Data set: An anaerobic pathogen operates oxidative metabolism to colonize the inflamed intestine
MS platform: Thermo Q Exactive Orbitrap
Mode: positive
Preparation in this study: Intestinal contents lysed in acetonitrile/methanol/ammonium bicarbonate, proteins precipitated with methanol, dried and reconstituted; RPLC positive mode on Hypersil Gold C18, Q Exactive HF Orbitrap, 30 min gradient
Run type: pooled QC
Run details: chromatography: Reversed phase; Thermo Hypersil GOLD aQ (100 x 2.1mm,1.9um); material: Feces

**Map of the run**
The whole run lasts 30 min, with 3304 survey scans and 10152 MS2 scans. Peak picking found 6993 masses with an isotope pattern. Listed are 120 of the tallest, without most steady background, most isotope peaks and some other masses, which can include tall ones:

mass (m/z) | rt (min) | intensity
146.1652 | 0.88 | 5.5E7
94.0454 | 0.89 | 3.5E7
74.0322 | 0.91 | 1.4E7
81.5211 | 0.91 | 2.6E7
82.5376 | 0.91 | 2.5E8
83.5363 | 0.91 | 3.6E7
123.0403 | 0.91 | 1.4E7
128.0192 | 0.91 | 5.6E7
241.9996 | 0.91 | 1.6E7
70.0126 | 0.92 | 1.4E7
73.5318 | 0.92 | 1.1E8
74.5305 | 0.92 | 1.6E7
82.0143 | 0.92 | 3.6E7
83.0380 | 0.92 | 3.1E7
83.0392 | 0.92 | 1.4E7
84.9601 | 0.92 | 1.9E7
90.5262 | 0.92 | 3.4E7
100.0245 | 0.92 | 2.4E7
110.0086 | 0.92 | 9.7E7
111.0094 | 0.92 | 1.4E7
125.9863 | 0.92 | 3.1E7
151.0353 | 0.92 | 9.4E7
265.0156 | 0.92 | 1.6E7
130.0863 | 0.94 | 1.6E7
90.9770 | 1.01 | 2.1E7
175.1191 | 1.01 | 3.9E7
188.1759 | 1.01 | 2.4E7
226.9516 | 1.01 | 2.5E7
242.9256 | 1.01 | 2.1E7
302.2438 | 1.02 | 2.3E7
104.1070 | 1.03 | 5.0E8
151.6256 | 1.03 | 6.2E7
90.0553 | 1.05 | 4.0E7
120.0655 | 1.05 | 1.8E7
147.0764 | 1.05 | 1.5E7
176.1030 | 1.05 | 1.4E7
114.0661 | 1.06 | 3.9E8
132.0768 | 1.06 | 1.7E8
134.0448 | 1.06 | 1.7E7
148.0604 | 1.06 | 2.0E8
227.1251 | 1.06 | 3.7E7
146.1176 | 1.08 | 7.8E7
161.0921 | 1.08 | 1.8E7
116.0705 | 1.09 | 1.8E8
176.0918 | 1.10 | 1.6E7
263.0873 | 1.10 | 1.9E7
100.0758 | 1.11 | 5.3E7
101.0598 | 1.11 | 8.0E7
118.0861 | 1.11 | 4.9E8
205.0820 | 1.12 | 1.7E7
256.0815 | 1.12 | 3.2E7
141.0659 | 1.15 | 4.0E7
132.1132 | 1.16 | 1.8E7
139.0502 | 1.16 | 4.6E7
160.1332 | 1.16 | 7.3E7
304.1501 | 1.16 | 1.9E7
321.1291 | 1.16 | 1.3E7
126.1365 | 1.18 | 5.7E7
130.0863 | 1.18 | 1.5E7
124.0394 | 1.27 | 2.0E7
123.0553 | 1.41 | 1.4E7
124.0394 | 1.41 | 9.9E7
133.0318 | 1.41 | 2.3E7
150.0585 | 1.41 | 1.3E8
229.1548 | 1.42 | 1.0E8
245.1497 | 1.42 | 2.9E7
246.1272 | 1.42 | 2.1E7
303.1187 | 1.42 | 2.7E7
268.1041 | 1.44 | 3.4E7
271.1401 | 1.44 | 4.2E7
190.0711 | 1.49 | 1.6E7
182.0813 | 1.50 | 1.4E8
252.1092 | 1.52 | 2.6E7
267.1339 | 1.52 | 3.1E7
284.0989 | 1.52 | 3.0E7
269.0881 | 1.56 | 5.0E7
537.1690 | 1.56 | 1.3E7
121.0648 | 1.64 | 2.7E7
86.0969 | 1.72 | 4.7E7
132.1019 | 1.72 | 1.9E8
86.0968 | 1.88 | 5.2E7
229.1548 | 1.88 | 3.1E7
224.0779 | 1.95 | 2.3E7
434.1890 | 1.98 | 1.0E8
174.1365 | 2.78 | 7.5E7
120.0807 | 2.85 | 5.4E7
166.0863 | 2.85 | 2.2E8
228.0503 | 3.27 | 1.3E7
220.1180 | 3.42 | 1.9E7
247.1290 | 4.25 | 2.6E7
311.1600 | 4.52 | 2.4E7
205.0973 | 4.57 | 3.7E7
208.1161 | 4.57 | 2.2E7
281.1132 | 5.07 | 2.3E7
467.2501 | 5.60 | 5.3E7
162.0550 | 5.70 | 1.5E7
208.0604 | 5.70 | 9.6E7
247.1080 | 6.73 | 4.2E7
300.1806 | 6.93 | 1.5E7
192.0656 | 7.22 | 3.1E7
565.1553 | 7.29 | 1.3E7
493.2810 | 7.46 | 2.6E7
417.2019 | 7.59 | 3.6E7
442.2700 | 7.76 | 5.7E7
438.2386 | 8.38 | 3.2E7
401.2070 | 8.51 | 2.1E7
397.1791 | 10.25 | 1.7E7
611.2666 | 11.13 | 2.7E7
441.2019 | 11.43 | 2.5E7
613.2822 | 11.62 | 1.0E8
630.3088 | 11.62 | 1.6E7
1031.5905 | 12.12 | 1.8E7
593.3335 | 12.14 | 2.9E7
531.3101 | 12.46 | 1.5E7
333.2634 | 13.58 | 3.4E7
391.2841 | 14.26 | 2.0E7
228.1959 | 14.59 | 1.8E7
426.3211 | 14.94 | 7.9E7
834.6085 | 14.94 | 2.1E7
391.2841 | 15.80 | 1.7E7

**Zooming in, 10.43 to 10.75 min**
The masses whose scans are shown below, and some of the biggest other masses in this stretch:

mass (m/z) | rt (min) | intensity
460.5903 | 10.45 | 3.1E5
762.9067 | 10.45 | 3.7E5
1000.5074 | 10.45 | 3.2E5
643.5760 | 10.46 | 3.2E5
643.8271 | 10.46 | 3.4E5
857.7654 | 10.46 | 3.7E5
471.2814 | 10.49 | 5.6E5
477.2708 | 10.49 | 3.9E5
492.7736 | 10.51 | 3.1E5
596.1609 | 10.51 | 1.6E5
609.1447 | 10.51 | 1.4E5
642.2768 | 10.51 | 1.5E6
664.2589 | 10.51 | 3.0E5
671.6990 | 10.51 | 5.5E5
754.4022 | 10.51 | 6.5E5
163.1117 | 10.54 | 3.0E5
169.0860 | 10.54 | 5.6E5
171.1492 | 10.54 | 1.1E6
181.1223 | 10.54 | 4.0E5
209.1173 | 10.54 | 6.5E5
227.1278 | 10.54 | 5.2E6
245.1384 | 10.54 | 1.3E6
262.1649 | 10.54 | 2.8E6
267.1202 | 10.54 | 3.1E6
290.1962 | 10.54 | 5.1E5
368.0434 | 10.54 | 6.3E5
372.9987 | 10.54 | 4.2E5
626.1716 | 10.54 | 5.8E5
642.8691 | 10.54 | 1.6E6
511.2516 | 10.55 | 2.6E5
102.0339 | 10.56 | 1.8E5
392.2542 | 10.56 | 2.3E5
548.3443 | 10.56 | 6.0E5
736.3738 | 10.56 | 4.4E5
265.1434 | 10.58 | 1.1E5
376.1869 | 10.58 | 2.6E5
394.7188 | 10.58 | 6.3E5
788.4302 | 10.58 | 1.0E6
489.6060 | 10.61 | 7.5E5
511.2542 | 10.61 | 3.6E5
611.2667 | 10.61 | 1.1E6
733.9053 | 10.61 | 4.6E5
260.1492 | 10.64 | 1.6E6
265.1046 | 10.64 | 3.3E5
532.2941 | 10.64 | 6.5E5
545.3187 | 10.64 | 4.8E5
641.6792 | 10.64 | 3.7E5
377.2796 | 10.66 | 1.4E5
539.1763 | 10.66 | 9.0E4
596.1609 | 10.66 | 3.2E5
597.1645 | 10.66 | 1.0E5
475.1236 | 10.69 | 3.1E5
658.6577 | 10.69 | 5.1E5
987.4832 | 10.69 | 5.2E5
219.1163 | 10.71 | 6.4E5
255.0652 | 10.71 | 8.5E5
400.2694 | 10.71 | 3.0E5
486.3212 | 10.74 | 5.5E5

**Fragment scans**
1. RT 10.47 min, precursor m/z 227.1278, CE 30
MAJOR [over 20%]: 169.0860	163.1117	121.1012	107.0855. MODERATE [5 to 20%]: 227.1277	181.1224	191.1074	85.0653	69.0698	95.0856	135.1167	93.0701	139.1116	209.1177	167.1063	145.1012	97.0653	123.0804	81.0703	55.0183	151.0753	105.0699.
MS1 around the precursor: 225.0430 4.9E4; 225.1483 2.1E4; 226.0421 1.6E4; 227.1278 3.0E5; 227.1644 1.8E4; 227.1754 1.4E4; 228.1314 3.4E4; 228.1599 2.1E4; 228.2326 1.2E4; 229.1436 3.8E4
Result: Composition C12H19O4+; not identified further.
Fragment ions:
  227.1277 C12H19O4+ precursor
  209.1177 C12H17O3+
  191.1074 C12H15O2+
  181.1224 C11H17O2+
  169.0860 C9H13O3+
  167.1063 C10H15O2+
  163.1117 C11H15O+
  151.0753 C9H11O2+
  145.1012 C11H13+
  139.1116 C9H15O+
  135.1167 C10H15+
  123.0804 C8H11O+
  121.1012 C9H13+
  107.0855 C8H11+
  105.0699 C8H9+
  97.0653 C6H9O+
  95.0856 C7H11+
  93.0701 C7H9+
  85.0653 C5H9O+
  81.0703 C6H9+
  69.0698 C5H9+
  55.0183 C3H3O+

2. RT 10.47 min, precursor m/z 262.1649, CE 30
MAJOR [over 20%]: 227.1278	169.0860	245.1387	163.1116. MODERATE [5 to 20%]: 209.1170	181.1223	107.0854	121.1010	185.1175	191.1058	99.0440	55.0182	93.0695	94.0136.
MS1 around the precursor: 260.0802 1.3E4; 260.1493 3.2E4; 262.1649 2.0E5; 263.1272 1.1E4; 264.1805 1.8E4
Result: Composition C12H24NO5+; not identified further.
Fragment ions:
  245.1387 C12H21O5+
  227.1278 C12H19O4+
  209.1170 C12H17O3+
  185.1175 C10H17O3+
  181.1223 C11H17O2+
  169.0860 C9H13O3+
  163.1116 C11H15O+
  121.1010 C9H13+
  107.0854 C8H11+
  99.0440 C5H7O2+
  93.0695 C7H9+
  55.0182 C3H3O+

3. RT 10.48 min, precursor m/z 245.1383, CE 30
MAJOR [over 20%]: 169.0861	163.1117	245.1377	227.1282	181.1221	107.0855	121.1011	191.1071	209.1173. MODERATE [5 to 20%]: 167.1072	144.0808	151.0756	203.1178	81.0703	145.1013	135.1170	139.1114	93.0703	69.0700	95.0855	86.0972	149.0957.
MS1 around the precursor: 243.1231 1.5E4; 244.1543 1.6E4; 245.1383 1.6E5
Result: Comes out with scan 2, and the two masses fit one molecule, C12H20O5, as [M+NH4]+ there and [M+H]+ here. That would make the ion C12H21O5+.
Fragment ions:
  245.1377 C12H21O5+ precursor
  227.1282 C12H19O4+
  209.1173 C12H17O3+
  191.1071 C12H15O2+
  181.1221 C11H17O2+
  169.0861 C9H13O3+
  167.1072 C10H15O2+
  163.1117 C11H15O+
  151.0756 C9H11O2+
  149.0957 C10H13O+
  145.1013 C11H13+
  139.1114 C9H15O+
  135.1170 C10H15+
  121.1011 C9H13+
  107.0855 C8H11+
  95.0855 C7H11+
  93.0703 C7H9+
  81.0703 C6H9+
  69.0700 C5H9+

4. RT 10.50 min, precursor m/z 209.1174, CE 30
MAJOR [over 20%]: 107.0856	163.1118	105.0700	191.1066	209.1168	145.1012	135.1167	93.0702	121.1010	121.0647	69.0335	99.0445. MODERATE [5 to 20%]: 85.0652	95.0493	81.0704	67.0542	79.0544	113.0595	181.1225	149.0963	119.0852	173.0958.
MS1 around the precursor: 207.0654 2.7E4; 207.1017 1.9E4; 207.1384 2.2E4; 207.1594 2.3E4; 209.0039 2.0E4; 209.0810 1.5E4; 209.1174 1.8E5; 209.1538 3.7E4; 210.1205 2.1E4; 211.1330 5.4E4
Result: Appears at about the same time as scan 2, and together they fit one molecule, C12H20O5, as [M+NH4]+ there and [M+H-2H2O]+ here. That would make the ion C12H17O3+.
Fragment ions:
  209.1168 C12H17O3+ precursor
  191.1066 C12H15O2+
  181.1225 C11H17O2+
  173.0958 C12H13O+
  163.1118 C11H15O+
  149.0963 C10H13O+
  145.1012 C11H13+
  135.1167 C10H15+
  121.1010 C9H13+
  121.0647 C8H9O+
  119.0852 C9H11+
  113.0595 C6H9O2+
  107.0856 C8H11+
  105.0700 C8H9+
  99.0445 C5H7O2+
  95.0493 C6H7O+
  93.0702 C7H9+
  85.0652 C5H9O+
  81.0704 C6H9+
  79.0544 C6H7+
  69.0335 C4H5O+
  67.0542 C5H7+

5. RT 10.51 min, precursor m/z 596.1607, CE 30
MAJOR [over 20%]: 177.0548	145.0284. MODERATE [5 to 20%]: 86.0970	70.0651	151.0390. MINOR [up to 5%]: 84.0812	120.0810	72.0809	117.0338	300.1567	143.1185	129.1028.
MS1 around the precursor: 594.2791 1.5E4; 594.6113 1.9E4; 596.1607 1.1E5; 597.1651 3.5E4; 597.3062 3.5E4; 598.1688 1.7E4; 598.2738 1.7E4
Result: Composition C26H30NO15+; not identified further.
Fragment ions:
  177.0548 C10H9O3+
  151.0390 C8H7O3+
  145.0284 C9H5O2+

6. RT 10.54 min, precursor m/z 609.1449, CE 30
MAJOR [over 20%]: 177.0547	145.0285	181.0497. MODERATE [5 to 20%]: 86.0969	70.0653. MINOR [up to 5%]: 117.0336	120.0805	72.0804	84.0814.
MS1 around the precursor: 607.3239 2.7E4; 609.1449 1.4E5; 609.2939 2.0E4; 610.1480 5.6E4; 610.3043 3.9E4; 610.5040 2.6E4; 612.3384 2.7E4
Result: Ion formula probably C27H29O16+.
Fragment ions:
  181.0497 C9H9O4+
  177.0547 C10H9O3+
  145.0285 C9H5O2+
  117.0336 C8H5O+

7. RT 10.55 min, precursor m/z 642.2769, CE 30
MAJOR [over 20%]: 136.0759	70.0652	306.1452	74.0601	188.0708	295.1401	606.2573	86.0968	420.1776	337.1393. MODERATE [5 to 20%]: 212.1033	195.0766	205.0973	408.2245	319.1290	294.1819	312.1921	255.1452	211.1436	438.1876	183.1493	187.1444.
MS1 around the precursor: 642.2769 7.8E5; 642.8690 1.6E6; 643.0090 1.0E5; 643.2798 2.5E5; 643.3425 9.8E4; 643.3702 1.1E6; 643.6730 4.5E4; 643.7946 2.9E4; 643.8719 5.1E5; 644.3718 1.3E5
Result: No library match. Formula: undetermined. Small ions: 136.0759 C8H10NO+, 86.0968 C5H12N+, 74.0601 C3H8NO+, 70.0652 C4H8N+. The spectrum may be mixed.

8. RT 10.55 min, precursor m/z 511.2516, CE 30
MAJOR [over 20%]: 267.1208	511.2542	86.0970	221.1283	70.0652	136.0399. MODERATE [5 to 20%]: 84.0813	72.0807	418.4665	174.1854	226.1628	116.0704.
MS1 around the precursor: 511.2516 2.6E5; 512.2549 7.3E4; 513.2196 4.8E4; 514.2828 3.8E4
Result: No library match. Formula: undetermined. Small ions: 174.1854 C10H24NO+, 116.0704 C5H10NO2+, 84.0813 C5H10N+, 72.0807 C4H10N+, 70.0652 C4H8N+.

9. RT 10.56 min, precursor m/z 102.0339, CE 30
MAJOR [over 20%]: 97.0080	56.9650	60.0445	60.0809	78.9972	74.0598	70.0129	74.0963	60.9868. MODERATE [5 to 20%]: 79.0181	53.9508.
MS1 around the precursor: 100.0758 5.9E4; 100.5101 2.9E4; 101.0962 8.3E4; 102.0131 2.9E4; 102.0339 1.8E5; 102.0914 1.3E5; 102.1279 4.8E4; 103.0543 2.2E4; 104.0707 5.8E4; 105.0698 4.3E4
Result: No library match. Formula: undetermined. The spectrum may be mixed.

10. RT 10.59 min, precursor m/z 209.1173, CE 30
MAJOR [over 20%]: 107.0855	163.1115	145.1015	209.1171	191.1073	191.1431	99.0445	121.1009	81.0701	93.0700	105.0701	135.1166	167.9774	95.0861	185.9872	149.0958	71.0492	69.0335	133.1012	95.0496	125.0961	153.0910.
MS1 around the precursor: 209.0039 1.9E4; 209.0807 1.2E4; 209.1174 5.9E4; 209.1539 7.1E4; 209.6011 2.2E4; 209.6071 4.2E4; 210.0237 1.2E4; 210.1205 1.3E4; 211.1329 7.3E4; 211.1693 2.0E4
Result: Elutes with scan 2, and the two masses fit one molecule, C12H20O5, as [M+NH4]+ there and [M+H-2H2O]+ here. So this ion is probably C12H17O3+.
Fragment ions:
  209.1171 C12H17O3+ precursor
  191.1073 C12H15O2+
  163.1115 C11H15O+
  153.0910 C9H13O2+
  149.0958 C10H13O+
  145.1015 C11H13+
  135.1166 C10H15+
  133.1012 C10H13+
  125.0961 C8H13O+
  121.1009 C9H13+
  107.0855 C8H11+
  105.0701 C8H9+
  99.0445 C5H7O2+
  95.0861 C7H11+
  95.0496 C6H7O+
  93.0700 C7H9+
  81.0701 C6H9+
  71.0492 C4H7O+
  69.0335 C4H5O+

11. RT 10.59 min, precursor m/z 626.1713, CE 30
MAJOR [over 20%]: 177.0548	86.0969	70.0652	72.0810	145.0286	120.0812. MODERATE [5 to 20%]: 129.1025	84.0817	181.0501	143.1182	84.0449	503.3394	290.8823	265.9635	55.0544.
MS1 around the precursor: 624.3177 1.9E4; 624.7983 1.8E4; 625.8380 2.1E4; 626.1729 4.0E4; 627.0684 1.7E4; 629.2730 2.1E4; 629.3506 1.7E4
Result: Composition C27H32NO16+; not identified further.
Fragment ions:
  181.0501 C9H9O4+
  177.0548 C10H9O3+
  145.0286 C9H5O2+
  55.0544 C4H7+

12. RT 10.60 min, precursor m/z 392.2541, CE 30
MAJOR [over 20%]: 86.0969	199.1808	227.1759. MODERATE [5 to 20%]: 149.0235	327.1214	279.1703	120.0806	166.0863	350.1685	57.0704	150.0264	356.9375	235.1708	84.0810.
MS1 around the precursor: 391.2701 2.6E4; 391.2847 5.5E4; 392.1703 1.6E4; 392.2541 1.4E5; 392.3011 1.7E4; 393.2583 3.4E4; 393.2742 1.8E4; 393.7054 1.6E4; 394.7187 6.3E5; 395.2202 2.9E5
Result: [M+H]+ of C21H33N3O4; a weak lead is Leu-Leu-Phe, CC(C)CC(N)C(=O)NC(CC(C)C)C(=O)NC(Cc1ccccc1)C(=O)O or something close to it. Likely class: Polypeptides.
Chance of each structure for C21H33N3O4 [M+H]+:
  0.18 Leu-Leu-Phe, CC(C)CC(N)C(=O)NC(CC(C)C)C(=O)NC(Cc1ccccc1)C(=O)O
  0.05 Ile-Leu-Phe, CCC(C)C(N)C(=O)NC(CC(C)C)C(=O)NC(Cc1ccccc1)C(=O)O
  0.05 Leu-Ile-Phe, CCC(C)C(NC(=O)C(N)CC(C)C)C(=O)NC(Cc1ccccc1)C(=O)O
  0.04 Ile-Ile-Phe, CCC(C)C(N)C(=O)NC(C(=O)NC(Cc1ccccc1)C(=O)O)C(C)CC
  0.68 something else
Fragment ions:
  279.1703 C15H23N2O3+
  227.1759 C12H23N2O2+
  199.1808 C11H23N2O+
  166.0863 C9H12NO2+
  149.0235 C8H5O3+
  120.0806 C8H10N+
  86.0969 C5H12N+
  84.0810 C5H10N+
  57.0704 C4H9+

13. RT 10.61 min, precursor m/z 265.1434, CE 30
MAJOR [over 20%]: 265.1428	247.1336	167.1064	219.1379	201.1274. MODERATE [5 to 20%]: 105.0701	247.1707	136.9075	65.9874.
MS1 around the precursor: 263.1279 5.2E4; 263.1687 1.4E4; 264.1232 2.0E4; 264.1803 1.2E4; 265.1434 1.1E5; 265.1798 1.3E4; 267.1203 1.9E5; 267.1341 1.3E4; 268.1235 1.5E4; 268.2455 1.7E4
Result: Composition C15H21O4+; not identified further.
Fragment ions:
  265.1428 C15H21O4+ precursor
  247.1336 C15H19O3+
  219.1379 C14H19O2+
  201.1274 C14H17O+
  167.1064 C10H15O2+
  105.0701 C8H9+

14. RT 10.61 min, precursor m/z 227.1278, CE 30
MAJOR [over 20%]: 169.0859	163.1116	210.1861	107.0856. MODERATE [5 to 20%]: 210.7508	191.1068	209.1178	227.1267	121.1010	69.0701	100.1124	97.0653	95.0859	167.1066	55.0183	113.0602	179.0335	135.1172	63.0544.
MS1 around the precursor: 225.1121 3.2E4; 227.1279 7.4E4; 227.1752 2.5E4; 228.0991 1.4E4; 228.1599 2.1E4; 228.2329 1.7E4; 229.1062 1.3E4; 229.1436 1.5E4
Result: Appears at about the same time as scan 2, and together they fit one molecule, C12H20O5, as [M+NH4]+ there and [M+H-H2O]+ here. That would make the ion C12H19O4+.
Fragment ions:
  227.1267 C12H19O4+ precursor
  209.1178 C12H17O3+
  191.1068 C12H15O2+
  169.0859 C9H13O3+
  167.1066 C10H15O2+
  163.1116 C11H15O+
  135.1172 C10H15+
  121.1010 C9H13+
  113.0602 C6H9O2+
  107.0856 C8H11+
  97.0653 C6H9O+
  95.0859 C7H11+
  69.0701 C5H9+
  55.0183 C3H3O+

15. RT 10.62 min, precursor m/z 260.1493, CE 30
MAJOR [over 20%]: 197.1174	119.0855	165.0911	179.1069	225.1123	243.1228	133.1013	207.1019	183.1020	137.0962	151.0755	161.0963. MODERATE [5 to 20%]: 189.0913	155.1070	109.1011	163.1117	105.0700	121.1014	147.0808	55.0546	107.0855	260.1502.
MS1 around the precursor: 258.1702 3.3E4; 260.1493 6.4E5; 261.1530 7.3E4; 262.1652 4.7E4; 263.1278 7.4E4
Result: Composition C12H22NO5+; not identified further.
Fragment ions:
  260.1502 C12H22NO5+ precursor
  243.1228 C12H19O5+
  225.1123 C12H17O4+
  207.1019 C12H15O3+
  197.1174 C11H17O3+
  189.0913 C12H13O2+
  183.1020 C10H15O3+
  179.1069 C11H15O2+
  165.0911 C10H13O2+
  163.1117 C11H15O+
  161.0963 C11H13O+
  155.1070 C9H15O2+
  151.0755 C9H11O2+
  147.0808 C10H11O+
  137.0962 C9H13O+
  133.1013 C10H13+
  121.1014 C9H13+
  119.0855 C9H11+
  109.1011 C8H13+
  107.0855 C8H11+
  105.0700 C8H9+
  55.0546 C4H7+

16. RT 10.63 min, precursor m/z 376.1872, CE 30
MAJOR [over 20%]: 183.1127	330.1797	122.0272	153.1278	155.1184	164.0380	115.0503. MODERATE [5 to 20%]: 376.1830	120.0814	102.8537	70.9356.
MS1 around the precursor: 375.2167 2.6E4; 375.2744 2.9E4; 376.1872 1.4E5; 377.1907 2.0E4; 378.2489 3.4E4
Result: Composition C19H26N3O5+; not identified further. A better scan would help confirm this.
Fragment ions:
  376.1830 C19H26N3O5+ precursor
  183.1127 C9H15N2O2+
  155.1184 C8H15N2O+
  153.1278 C10H17O+
  120.0814 C8H10N+
  115.0503 C4H7N2O2+

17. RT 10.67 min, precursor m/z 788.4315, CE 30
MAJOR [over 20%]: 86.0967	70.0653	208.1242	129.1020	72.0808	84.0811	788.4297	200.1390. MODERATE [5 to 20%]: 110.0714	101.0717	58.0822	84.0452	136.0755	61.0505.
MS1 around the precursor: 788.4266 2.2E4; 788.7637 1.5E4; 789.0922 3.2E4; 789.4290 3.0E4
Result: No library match. Formula: undetermined. Small ions: 136.0755 C8H10NO+, 129.1020 C6H13N2O+, 110.0714 C5H8N3+, 86.0967 C5H12N+, 84.0811 C5H10N+, 72.0808 C4H10N+, 70.0653 C4H8N+.

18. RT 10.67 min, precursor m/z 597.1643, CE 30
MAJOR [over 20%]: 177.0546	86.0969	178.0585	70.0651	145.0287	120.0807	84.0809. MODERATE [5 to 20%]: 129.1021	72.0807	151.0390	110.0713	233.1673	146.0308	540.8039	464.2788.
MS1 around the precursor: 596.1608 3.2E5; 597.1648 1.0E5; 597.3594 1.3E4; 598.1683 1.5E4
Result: Composition C26H30NO15+; not identified further. What was isolated is the M+1 isotope of that ion.

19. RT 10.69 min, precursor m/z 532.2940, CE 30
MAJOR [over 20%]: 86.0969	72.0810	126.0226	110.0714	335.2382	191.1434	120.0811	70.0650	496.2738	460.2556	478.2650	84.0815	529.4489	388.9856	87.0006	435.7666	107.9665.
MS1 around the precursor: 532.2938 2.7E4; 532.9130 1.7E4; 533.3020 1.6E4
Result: Ion C26H46NO8S+, likely [M+H]+ of C26H45NO8S; structure open. Likely class: Steroids and steroid derivatives. A better scan would help confirm this.
Chance of each structure for C26H45NO8S [M+H]+:
  0.08 CC(CCC(=O)NCCS(=O)(=O)O)C1C(O)CC2C3C(O)C(O)C4CC(O)CCC4(C)C3CCC21C (in silico)
  0.07 CC(CCC(=O)NCCS(=O)(=O)O)C1CCC2C3C(O)CC4C(O)C(O)CCC4(C)C3CC(O)C12C
  0.06 CC(CCC(=O)NCCS(=O)(=O)O)C1CCC2(O)C3C(O)CC4CC(O)CC(O)C4(C)C3CCC12C
  0.79 something else
Fragment ions:
  496.2738 C26H42NO6S+
  335.2382 C24H31O+
  191.1434 C13H19O+
  126.0226 C2H8NO3S+
  120.0811 C8H10N+
  86.0969 C5H12N+
  84.0815 C5H10N+
  72.0810 C4H10N+
  70.0650 C4H8N+

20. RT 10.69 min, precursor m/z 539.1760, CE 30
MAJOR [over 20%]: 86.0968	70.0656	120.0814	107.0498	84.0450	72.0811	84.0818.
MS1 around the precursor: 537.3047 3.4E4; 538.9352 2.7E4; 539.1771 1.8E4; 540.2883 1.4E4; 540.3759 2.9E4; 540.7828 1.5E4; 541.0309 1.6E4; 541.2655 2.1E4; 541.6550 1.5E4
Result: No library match. Formula: undetermined. Small ions: 120.0814 C8H10N+, 86.0968 C5H12N+, 72.0811 C4H10N+, 70.0656 C4H8N+. The spectrum may be mixed.

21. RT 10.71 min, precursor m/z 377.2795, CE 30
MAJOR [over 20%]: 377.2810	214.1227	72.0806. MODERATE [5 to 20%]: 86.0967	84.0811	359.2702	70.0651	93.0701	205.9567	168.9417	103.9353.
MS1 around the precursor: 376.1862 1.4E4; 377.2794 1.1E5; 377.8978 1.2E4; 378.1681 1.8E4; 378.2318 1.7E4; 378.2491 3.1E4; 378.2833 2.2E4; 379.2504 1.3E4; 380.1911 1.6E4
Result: Ion formula probably C22H37N2O3+.
Fragment ions:
  377.2810 C22H37N2O3+ precursor
  359.2702 C22H35N2O2+
  93.0701 C7H9+
  86.0967 C5H12N+
  84.0811 C5H10N+
  72.0806 C4H10N+
  70.0651 C4H8N+

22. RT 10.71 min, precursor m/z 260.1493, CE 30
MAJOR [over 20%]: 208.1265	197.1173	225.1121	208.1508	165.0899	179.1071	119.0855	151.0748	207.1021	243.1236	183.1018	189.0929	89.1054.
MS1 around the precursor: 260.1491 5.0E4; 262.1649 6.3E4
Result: Composition C12H22NO5+; not identified further.
Fragment ions:
  243.1236 C12H19O5+
  225.1121 C12H17O4+
  207.1021 C12H15O3+
  197.1173 C11H17O3+
  183.1018 C10H15O3+
  179.1071 C11H15O2+
  151.0748 C9H11O2+
  119.0855 C9H11+

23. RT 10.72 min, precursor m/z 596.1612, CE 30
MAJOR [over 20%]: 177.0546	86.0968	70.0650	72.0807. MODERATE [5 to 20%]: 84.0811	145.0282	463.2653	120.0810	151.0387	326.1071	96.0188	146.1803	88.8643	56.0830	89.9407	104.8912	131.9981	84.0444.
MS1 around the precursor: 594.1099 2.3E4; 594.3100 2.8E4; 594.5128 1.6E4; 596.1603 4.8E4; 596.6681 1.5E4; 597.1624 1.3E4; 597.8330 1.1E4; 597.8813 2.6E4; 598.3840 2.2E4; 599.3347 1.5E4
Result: Composition C26H30NO15+; not identified further.
Fragment ions:
  177.0546 C10H9O3+
  151.0387 C8H7O3+
  145.0282 C9H5O2+

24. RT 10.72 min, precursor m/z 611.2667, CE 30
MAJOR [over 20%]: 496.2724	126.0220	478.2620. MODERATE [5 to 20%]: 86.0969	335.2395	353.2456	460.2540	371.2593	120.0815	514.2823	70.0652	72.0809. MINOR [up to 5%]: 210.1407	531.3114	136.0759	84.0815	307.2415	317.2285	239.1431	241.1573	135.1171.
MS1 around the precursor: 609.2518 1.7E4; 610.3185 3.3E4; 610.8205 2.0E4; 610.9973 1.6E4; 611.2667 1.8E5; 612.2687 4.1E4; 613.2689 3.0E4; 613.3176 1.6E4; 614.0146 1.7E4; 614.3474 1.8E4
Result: Ion formula probably C26H47N2O10S2+. A better scan would help confirm this.

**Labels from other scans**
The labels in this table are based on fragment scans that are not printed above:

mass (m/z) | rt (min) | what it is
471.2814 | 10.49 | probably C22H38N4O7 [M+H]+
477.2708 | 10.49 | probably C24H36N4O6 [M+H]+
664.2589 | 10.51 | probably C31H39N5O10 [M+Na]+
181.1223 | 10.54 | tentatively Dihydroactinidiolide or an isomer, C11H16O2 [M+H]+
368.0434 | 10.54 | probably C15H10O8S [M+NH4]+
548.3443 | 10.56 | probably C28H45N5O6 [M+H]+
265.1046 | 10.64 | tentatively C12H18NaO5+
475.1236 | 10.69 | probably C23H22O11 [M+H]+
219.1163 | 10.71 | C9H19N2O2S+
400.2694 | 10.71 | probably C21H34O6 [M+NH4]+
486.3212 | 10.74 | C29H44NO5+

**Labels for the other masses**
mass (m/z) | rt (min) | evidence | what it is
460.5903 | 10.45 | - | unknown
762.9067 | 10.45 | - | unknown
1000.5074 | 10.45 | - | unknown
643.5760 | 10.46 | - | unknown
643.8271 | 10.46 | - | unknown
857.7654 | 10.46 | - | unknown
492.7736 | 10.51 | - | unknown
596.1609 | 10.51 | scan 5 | C26H30NO15+
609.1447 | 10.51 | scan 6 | tentatively C27H29O16+
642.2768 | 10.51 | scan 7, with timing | probably [M+H]+ of the molecule that gives 664.2589 (C31H39N5O10)
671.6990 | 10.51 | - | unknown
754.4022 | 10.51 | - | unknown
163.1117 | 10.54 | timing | probably [M+H-H2O]+ of the molecule that gives 181.1223 (tentatively Dihydroactinidiolide or an isomer)
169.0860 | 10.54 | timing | probably an in-source fragment of the molecule that gives 262.1649 (C12H20O5)
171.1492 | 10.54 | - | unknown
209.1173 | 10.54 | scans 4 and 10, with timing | probably [M+H-2H2O]+ of the molecule that gives 262.1649 (C12H20O5)
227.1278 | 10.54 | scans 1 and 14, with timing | probably [M+H-H2O]+ of the molecule that gives 262.1649 (C12H20O5)
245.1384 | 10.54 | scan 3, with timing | probably [M+H]+ of the molecule that gives 262.1649 (C12H20O5)
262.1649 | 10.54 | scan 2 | C12H24NO5+, which with 245.1384, 267.1202, 227.1278, 209.1173 and 169.0860 fits [M+NH4]+ of C12H20O5
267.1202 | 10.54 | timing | probably [M+Na]+ of the molecule that gives 262.1649 (C12H20O5)
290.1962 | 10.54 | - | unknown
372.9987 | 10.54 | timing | probably [M+Na]+ of the molecule that gives 368.0434 (C15H10O8S)
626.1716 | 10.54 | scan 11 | C27H32NO16+
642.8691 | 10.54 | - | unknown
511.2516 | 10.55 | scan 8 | unknown
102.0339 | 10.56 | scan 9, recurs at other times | unknown (perhaps background, or a peak's tail)
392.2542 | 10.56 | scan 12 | tentatively Leu-Leu-Phe or an isomer, C21H33N3O4 [M+H]+
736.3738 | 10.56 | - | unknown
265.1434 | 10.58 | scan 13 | C15H21O4+
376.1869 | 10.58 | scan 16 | probably C19H26N3O5+
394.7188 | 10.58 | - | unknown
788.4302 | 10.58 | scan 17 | unknown
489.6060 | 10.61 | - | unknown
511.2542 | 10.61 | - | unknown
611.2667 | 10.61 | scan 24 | tentatively C26H47N2O10S2+
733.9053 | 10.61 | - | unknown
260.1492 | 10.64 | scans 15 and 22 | C12H22NO5+
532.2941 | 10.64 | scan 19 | probably C26H45NO8S [M+H]+
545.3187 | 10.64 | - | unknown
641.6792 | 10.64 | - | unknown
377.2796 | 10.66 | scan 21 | tentatively C22H37N2O3+
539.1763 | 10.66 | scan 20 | unknown
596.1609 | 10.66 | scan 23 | C26H30NO15+
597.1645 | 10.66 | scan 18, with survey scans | probably an isotope peak of 596.1609
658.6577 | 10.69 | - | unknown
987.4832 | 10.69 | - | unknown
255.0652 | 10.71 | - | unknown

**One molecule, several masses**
- At 10.51 min, 2 masses probably come from one molecule, C31H39N5O10: 664.2589 [M+Na]+ and 642.2768 [M+H]+.
- At 10.54 min, 2 masses probably come from one molecule, tentatively Dihydroactinidiolide or an isomer (C11H16O2): 181.1223 [M+H]+ and 163.1117 [M+H-H2O]+.
- At 10.54 min, 2 masses probably come from one molecule, C15H10O8S: 368.0434 [M+NH4]+ and 372.9987 [M+Na]+.
- At 10.54 min, 6 masses probably come from one molecule, C12H20O5: 262.1649 [M+NH4]+, 245.1384 [M+H]+, 267.1202 [M+Na]+, 227.1278 [M+H-H2O]+, 209.1173 [M+H-2H2O]+ and 169.0860 fragment.